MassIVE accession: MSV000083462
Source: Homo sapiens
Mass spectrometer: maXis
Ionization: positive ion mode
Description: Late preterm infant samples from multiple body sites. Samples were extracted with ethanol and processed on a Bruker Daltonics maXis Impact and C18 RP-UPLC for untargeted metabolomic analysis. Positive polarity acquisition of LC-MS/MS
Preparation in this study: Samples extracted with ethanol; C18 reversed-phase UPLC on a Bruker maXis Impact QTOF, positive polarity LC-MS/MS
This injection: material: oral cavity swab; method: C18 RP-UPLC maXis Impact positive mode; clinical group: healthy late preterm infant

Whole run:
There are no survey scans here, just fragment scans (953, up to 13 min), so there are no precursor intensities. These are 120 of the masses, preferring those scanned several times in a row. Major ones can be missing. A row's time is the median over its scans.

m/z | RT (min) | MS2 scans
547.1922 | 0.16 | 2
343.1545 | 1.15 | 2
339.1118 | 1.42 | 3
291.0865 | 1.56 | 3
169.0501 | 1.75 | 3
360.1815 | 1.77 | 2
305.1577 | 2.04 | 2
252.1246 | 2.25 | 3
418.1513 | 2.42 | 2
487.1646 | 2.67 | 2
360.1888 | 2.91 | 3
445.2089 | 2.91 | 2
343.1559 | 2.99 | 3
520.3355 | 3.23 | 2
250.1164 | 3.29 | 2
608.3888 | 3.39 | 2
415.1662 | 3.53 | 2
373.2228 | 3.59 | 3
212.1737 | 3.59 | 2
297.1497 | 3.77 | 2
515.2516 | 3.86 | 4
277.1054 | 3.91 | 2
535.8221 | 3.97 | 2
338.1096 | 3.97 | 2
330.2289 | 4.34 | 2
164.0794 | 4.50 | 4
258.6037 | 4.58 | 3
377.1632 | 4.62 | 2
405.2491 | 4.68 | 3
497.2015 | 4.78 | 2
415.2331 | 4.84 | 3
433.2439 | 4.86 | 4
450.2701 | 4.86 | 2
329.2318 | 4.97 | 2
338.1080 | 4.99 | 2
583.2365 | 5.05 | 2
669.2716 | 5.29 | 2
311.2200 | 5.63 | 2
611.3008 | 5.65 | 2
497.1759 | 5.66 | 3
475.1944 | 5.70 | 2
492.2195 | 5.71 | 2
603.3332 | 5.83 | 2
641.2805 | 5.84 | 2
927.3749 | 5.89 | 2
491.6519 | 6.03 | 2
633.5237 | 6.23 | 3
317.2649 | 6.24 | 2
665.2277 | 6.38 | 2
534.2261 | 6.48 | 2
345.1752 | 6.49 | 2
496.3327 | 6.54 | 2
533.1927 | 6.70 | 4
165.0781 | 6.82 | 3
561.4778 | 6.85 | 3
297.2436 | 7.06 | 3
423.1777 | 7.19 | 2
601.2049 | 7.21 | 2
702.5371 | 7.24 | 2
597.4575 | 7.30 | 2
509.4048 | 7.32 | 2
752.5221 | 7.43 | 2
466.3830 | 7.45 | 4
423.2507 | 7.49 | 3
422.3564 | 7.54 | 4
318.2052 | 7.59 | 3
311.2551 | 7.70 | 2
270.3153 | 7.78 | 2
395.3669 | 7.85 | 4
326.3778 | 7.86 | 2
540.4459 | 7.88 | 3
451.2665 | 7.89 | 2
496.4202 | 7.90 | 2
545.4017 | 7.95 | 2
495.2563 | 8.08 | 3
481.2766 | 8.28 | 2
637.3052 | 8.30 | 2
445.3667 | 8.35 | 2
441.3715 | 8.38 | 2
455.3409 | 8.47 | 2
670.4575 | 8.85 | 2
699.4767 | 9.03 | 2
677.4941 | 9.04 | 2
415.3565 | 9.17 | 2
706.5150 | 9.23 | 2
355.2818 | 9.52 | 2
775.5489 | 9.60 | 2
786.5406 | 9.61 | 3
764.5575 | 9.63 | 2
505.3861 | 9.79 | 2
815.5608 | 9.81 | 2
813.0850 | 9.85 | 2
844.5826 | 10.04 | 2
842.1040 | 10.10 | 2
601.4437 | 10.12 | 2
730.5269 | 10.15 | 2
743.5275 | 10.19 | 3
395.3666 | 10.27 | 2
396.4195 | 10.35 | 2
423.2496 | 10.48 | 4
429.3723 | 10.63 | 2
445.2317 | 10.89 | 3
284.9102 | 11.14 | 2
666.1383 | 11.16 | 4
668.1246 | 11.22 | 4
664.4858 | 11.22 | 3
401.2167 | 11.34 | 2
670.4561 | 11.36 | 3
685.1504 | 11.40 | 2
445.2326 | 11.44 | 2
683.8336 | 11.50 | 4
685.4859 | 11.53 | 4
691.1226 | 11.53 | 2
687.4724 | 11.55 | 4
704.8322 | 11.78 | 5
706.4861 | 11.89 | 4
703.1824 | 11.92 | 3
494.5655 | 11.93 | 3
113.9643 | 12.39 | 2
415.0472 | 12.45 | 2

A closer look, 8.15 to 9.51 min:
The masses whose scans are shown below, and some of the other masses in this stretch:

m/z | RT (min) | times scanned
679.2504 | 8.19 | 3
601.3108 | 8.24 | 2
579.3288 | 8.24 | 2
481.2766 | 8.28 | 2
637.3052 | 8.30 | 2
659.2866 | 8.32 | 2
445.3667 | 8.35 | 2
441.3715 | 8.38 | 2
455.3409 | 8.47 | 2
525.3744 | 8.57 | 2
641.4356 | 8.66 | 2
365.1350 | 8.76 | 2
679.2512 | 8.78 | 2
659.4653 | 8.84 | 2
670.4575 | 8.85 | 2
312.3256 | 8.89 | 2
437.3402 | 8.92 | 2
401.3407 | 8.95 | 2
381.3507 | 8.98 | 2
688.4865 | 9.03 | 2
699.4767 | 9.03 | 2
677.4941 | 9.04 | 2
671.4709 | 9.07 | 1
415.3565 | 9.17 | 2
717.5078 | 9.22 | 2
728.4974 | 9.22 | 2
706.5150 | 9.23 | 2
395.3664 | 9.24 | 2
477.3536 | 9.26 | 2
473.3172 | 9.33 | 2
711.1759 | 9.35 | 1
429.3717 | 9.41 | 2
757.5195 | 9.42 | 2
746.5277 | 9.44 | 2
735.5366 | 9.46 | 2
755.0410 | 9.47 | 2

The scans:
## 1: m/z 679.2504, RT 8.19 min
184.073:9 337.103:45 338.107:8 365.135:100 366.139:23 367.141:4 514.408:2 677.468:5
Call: Ranked ion formulas (unconfirmed): C29H43O18+, score 0.09; C40H39O10+, score 0.09. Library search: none.

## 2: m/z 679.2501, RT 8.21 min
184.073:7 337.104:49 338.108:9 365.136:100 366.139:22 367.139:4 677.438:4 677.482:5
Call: Ranked ion formulas (unconfirmed): C29H43O18+, score 0.10. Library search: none.

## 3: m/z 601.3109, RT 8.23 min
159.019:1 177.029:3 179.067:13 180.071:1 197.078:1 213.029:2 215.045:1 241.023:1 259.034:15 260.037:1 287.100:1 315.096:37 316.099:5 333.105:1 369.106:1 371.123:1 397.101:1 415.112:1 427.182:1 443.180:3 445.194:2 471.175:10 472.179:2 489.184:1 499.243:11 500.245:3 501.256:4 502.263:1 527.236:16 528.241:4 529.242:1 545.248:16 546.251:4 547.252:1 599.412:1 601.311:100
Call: Ion C28H51NaO10P+, likely [M+Na]+ of C28H51O10P; structure open.
Peaks:
  601.311: C28H51NaO10P+ (precursor)
  545.248: C24H43NaO10P+ (loss of C4H8)
  527.236: C24H41NaO9P+ (loss of C4H10O)
  501.256: C23H43NaO8P+ (loss of C5H8O2)
  471.175: C20H33NaO9P+ (loss of C8H18O)
  445.194: C19H35NaO8P+ (loss of C9H16O2)
  443.180: C19H33NaO8P+ (loss of C9H18O2)
  213.029: C7H11NaO4P+
  179.067: C8H12NaO3+
  177.029: C4H11NaO4P+

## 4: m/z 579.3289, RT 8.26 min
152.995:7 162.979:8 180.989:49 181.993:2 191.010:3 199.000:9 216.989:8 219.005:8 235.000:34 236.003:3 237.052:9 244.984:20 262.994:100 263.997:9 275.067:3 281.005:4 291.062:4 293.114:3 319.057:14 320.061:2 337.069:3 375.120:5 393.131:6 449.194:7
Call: Elutes with scan 3, and the two masses fit one molecule, C28H51O10P, as [M+Na]+ there and [M+H]+ here. The ion is then C28H52O10P+.
Peaks:
  449.194: C20H34O9P+ (loss of C8H18O)
  393.131: C16H26O9P+ (loss of C12H26O)
  262.994: C8H8O8P+
  244.984: C8H6O7P+
  237.052: C8H14O6P+
  235.000: C7H8O7P+
  219.005: C7H8O6P+
  216.989: C7H6O6P+
  199.000: C4H8O7P+
  180.989: C4H6O6P+
  162.979: C4H4O5P+
  152.995: C3H6O5P+

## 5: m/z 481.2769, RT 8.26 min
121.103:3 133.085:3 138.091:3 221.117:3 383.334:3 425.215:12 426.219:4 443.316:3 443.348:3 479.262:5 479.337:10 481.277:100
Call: Composition C24H42NaO8+; not identified further. This ion alone may not settle the call.

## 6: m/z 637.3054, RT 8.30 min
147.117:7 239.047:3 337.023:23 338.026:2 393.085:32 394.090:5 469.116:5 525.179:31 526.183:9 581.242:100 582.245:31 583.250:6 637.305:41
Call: Best ion formula, uncertain: C33H51O8P2+.
Peaks:
  637.305: C33H51O8P2+ (precursor)
  581.242: C29H43O8P2+ (loss of C4H8)
  525.179: C25H35O8P2+ (loss of C8H16)
  469.116: C21H27O8P2+ (loss of C12H24)
  393.085: C15H23O8P2+
  147.117: C11H15+

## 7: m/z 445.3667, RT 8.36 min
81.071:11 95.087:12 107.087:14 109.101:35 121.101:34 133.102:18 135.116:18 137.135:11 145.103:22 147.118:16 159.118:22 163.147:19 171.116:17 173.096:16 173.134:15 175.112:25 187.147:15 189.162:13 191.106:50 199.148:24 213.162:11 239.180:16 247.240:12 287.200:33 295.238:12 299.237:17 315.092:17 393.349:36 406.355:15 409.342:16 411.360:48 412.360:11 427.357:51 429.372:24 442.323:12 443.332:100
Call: Best ion formula, uncertain: C29H49O3+.
Peaks:
  427.357: C29H47O2+ (loss of H2O)
  299.237: C21H31O+ (loss of C8H18O2)
  287.200: C19H27O2+ (loss of C10H22O)
  247.240: C18H31+ (loss of C11H18O3)
  239.180: C18H23+
  199.148: C15H19+
  191.106: C12H15O2+
  187.147: C14H19+
  175.112: C12H15O+
  173.134: C13H17+
  173.096: C12H13O+
  171.116: C13H15+
  159.118: C12H15+
  147.118: C11H15+
  145.103: C11H13+
  137.135: C10H17+
  135.116: C10H15+
  133.102: C10H13+
  121.101: C9H13+
  109.101: C8H13+
  107.087: C8H11+
  95.087: C7H11+
  81.071: C6H9+

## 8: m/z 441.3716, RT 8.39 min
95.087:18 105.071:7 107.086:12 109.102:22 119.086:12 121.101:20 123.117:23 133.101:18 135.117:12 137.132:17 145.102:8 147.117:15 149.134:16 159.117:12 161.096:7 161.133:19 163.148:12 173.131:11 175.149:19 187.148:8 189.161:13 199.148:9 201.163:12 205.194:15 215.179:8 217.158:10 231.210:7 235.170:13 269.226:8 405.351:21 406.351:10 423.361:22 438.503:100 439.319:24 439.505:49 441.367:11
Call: Ion C30H49O2+, likely [M+H]+ of C30H48O2; structure open.
Peaks:
  423.361: C30H47O+ (loss of H2O)
  405.351: C30H45+ (loss of 2 H2O)
  269.226: C20H29+ (loss of C10H20O2)
  235.170: C15H23O2+
  231.210: C17H27+
  217.158: C15H21O+
  215.179: C16H23+
  205.194: C15H25+
  201.163: C15H21+
  199.148: C15H19+
  187.148: C14H19+
  175.149: C13H19+
  163.148: C12H19+
  161.133: C12H17+
  161.096: C11H13O+
  159.117: C12H15+
  149.134: C11H17+
  147.117: C11H15+
  145.102: C11H13+
  137.132: C10H17+
  135.117: C10H15+
  133.101: C10H13+
  123.117: C9H15+
  121.101: C9H13+
  119.086: C9H11+
  109.102: C8H13+
  107.086: C8H11+
  105.071: C8H9+
  95.087: C7H11+

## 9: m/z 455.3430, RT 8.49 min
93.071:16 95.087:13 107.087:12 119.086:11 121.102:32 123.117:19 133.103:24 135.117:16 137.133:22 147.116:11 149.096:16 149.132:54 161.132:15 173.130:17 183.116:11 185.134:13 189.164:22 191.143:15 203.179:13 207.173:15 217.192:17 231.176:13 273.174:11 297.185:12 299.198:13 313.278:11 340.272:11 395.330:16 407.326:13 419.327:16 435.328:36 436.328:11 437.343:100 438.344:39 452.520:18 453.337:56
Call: Neutral losses: 2 H2O to 419.327. Fragments with one fitting formula: 107.087 C8H11+, 95.087 C7H11+, 93.071 C7H9+. No confident formula. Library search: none.

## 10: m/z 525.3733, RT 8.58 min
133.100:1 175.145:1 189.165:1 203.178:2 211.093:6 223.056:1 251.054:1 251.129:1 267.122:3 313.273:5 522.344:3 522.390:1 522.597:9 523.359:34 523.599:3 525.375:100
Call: Ion C28H54NaO7+, likely [M+Na]+ of C28H54O7; structure open.

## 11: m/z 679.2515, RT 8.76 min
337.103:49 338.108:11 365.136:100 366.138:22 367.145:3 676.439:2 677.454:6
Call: Ranked ion formulas (unconfirmed): C40H39O10+, score 0.12. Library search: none.

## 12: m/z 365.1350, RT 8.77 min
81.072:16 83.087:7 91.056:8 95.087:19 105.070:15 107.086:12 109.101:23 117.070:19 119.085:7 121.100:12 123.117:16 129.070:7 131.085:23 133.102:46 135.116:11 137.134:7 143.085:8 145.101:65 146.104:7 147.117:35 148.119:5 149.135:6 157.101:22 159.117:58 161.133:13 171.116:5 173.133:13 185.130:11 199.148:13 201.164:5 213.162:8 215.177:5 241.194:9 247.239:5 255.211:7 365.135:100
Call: Fragments with one fitting formula: 149.135 C11H17+, 137.134 C10H17+, 95.087 C7H11+, 83.087 C6H11+, 81.072 C6H9+. Ranked ion formulas (unconfirmed): C17H21N2O7+, score 0.25; C20H26ClO2S+, score 0.10; C20H22NaO5+, score 0.08. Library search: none.

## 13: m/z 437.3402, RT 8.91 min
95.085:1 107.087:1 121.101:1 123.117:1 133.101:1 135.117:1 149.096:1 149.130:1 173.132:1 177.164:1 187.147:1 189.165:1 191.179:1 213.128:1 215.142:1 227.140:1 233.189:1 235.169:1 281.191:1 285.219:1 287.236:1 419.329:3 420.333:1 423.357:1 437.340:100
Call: Ion C30H45O2+, likely [M+H]+ of C30H44O2; structure open. Likely class: Prenol lipids.
Candidates for C30H44O2 [M+H]+, with the chance of each:
  CC1CCC2(C)CCC3(C)C(=CC(=O)C4C5(C)C=CC(=O)C(C)(C)C5CCC43C)C2C1C (in silico) (0.07)
  CC1(C)CCC2(C)CCC3(C)C(=CC(=O)C4C5(C)C=CC(=O)C(C)(C)C5CCC43C)C2C1 (in silico) (0.05)
  not listed (0.88)
Peaks:
  437.340: C30H45O2+ (precursor)
  419.329: C30H43O+ (loss of H2O)
  287.236: C20H31O+ (loss of C10H14O)
  281.191: C20H25O+ (loss of C10H20O)
  235.169: C15H23O2+
  233.189: C16H25O+
  215.142: C15H19O+
  213.128: C15H17O+
  191.179: C14H23+
  189.165: C14H21+
  187.147: C14H19+
  177.164: C13H21+
  173.132: C13H17+
  149.096: C10H13O+
  135.117: C10H15+
  133.101: C10H13+
  123.117: C9H15+
  121.101: C9H13+
  107.087: C8H11+
  95.085: C7H11+

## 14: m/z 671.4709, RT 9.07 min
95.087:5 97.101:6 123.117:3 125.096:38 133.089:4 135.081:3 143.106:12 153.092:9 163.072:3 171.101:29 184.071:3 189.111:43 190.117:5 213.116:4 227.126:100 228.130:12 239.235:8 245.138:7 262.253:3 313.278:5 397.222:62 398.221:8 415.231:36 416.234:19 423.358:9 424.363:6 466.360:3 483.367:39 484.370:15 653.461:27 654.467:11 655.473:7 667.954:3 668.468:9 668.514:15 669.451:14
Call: Best ion formula, uncertain: C37H67O10+.
Peaks:
  653.461: C37H65O9+ (loss of H2O)
  483.367: C28H51O6+ (loss of C9H16O4)
  415.231: C21H35O8+
  397.222: C21H33O7+
  313.278: C19H37O3+
  245.138: C12H21O5+
  227.126: C12H19O4+
  189.111: C9H17O4+
  171.101: C9H15O3+
  153.092: C9H13O2+
  143.106: C8H15O2+
  125.096: C8H13O+
  97.101: C7H13+
  95.087: C7H11+

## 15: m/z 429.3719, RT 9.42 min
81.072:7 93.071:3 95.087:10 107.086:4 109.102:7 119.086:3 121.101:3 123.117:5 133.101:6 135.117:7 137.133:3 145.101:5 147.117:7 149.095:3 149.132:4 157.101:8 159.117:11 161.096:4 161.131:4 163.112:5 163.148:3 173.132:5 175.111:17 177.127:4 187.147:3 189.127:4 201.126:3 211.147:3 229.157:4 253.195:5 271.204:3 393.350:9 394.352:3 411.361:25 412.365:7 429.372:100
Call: [M+H]+ of C29H48O2; a weak lead is CCC(CCC(C)C1CCC2C3C(=O)C=C4CC(O)CCC4(C)C3CCC12C)C(C)C or something close to it. Likely class: Steroids and steroid derivatives.
Candidates for C29H48O2 [M+H]+, with the chance of each:
  CCC(CCC(C)C1CCC2C3C(=O)C=C4CC(O)CCC4(C)C3CCC12C)C(C)C (0.24)
  6alpha-hydroxystigmast-4-en-3-one, CCC(CCC(C)C1CCC2C3CC(O)C4=CC(=O)CCC4(C)C3CCC12C)C(C)C (0.10)
  CCC(CCC(C)C1CCC2C3C(C=O)=C4CC(O)CCC4(C)C3CCC12C)C(C)C (0.05)
  not listed (0.61)
Peaks:
  429.372: C29H49O2+ (precursor)
  411.361: C29H47O+ (loss of H2O)
  393.350: C29H45+ (loss of 2 H2O)
  271.204: C19H27O+ (loss of C10H22O)
  229.157: C16H21O+
  211.147: C16H19+
  189.127: C13H17O+
  187.147: C14H19+
  177.127: C12H17O+
  175.111: C12H15O+
  173.132: C13H17+
  163.148: C12H19+
  163.112: C11H15O+
  161.096: C11H13O+
  159.117: C12H15+
  157.101: C12H13+
  149.132: C11H17+
  147.117: C11H15+
  145.101: C11H13+
  137.133: C10H17+
  135.117: C10H15+
  133.101: C10H13+
  123.117: C9H15+
  121.101: C9H13+
  119.086: C9H11+
  109.102: C8H13+
  107.086: C8H11+
  95.087: C7H11+
  93.071: C7H9+
  81.072: C6H9+

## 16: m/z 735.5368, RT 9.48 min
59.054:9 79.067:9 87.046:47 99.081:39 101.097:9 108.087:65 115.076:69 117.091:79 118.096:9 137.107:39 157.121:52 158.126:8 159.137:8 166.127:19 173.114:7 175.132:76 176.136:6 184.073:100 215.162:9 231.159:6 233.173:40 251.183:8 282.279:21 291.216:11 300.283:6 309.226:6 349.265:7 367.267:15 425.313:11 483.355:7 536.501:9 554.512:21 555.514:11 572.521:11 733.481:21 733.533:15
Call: Best ion formula, uncertain: C42H76N2O6P+. This scan alone may not settle the call.
Peaks:
  367.267: C25H35O2+
  282.279: C18H36NO+
  251.183: C19H23+
  184.073: C5H15NO4P+
  175.132: C9H19O3+
  157.121: C9H17O2+
  137.107: C8H13N2+
  117.091: C6H13O2+
  115.076: C6H11O2+
  101.097: C6H13O+
  99.081: C6H11O+
  87.046: C4H7O2+

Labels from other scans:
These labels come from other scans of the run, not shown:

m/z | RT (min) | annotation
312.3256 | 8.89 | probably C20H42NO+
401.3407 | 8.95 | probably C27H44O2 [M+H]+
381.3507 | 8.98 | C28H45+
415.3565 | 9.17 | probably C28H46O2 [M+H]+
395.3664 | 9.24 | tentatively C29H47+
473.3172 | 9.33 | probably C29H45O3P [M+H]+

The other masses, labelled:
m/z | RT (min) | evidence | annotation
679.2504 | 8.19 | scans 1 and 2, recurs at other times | unassigned (perhaps background, or a peak's tail)
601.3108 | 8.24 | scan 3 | probably C28H51O10P [M+Na]+
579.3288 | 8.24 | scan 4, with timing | probably [M+H]+ of the molecule that gives 601.3108 (C28H51O10P)
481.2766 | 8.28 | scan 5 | probably C24H42NaO8+
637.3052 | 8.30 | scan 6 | tentatively C33H51O8P2+
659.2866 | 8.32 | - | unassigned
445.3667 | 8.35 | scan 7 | tentatively C29H49O3+
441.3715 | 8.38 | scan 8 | probably C30H48O2 [M+H]+
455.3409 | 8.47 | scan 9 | unassigned
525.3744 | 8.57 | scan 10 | probably C28H54O7 [M+Na]+
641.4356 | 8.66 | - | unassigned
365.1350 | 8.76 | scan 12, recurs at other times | unassigned (perhaps background, or a peak's tail)
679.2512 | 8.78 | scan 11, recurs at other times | unassigned (perhaps background, or a peak's tail)
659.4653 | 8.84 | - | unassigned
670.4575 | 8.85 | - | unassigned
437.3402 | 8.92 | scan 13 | probably C30H44O2 [M+H]+
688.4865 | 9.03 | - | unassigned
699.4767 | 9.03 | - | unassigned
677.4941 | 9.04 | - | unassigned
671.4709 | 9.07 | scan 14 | tentatively C37H67O10+
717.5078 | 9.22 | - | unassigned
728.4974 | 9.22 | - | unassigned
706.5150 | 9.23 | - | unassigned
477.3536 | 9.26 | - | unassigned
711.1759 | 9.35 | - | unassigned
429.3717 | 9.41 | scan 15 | tentatively CCC(CCC(C)C1CCC2C3C(=O)C=C4CC(O)CCC4(C)C3CCC12C)C(C)C or an isomer, C29H48O2 [M+H]+
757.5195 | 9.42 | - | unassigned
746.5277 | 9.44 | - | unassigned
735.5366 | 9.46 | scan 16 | tentatively C42H76N2O6P+
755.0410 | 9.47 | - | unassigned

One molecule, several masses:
- At 8.24 min, 2 masses probably come from one molecule, C28H51O10P: 601.3108 [M+Na]+ and 579.3288 [M+H]+.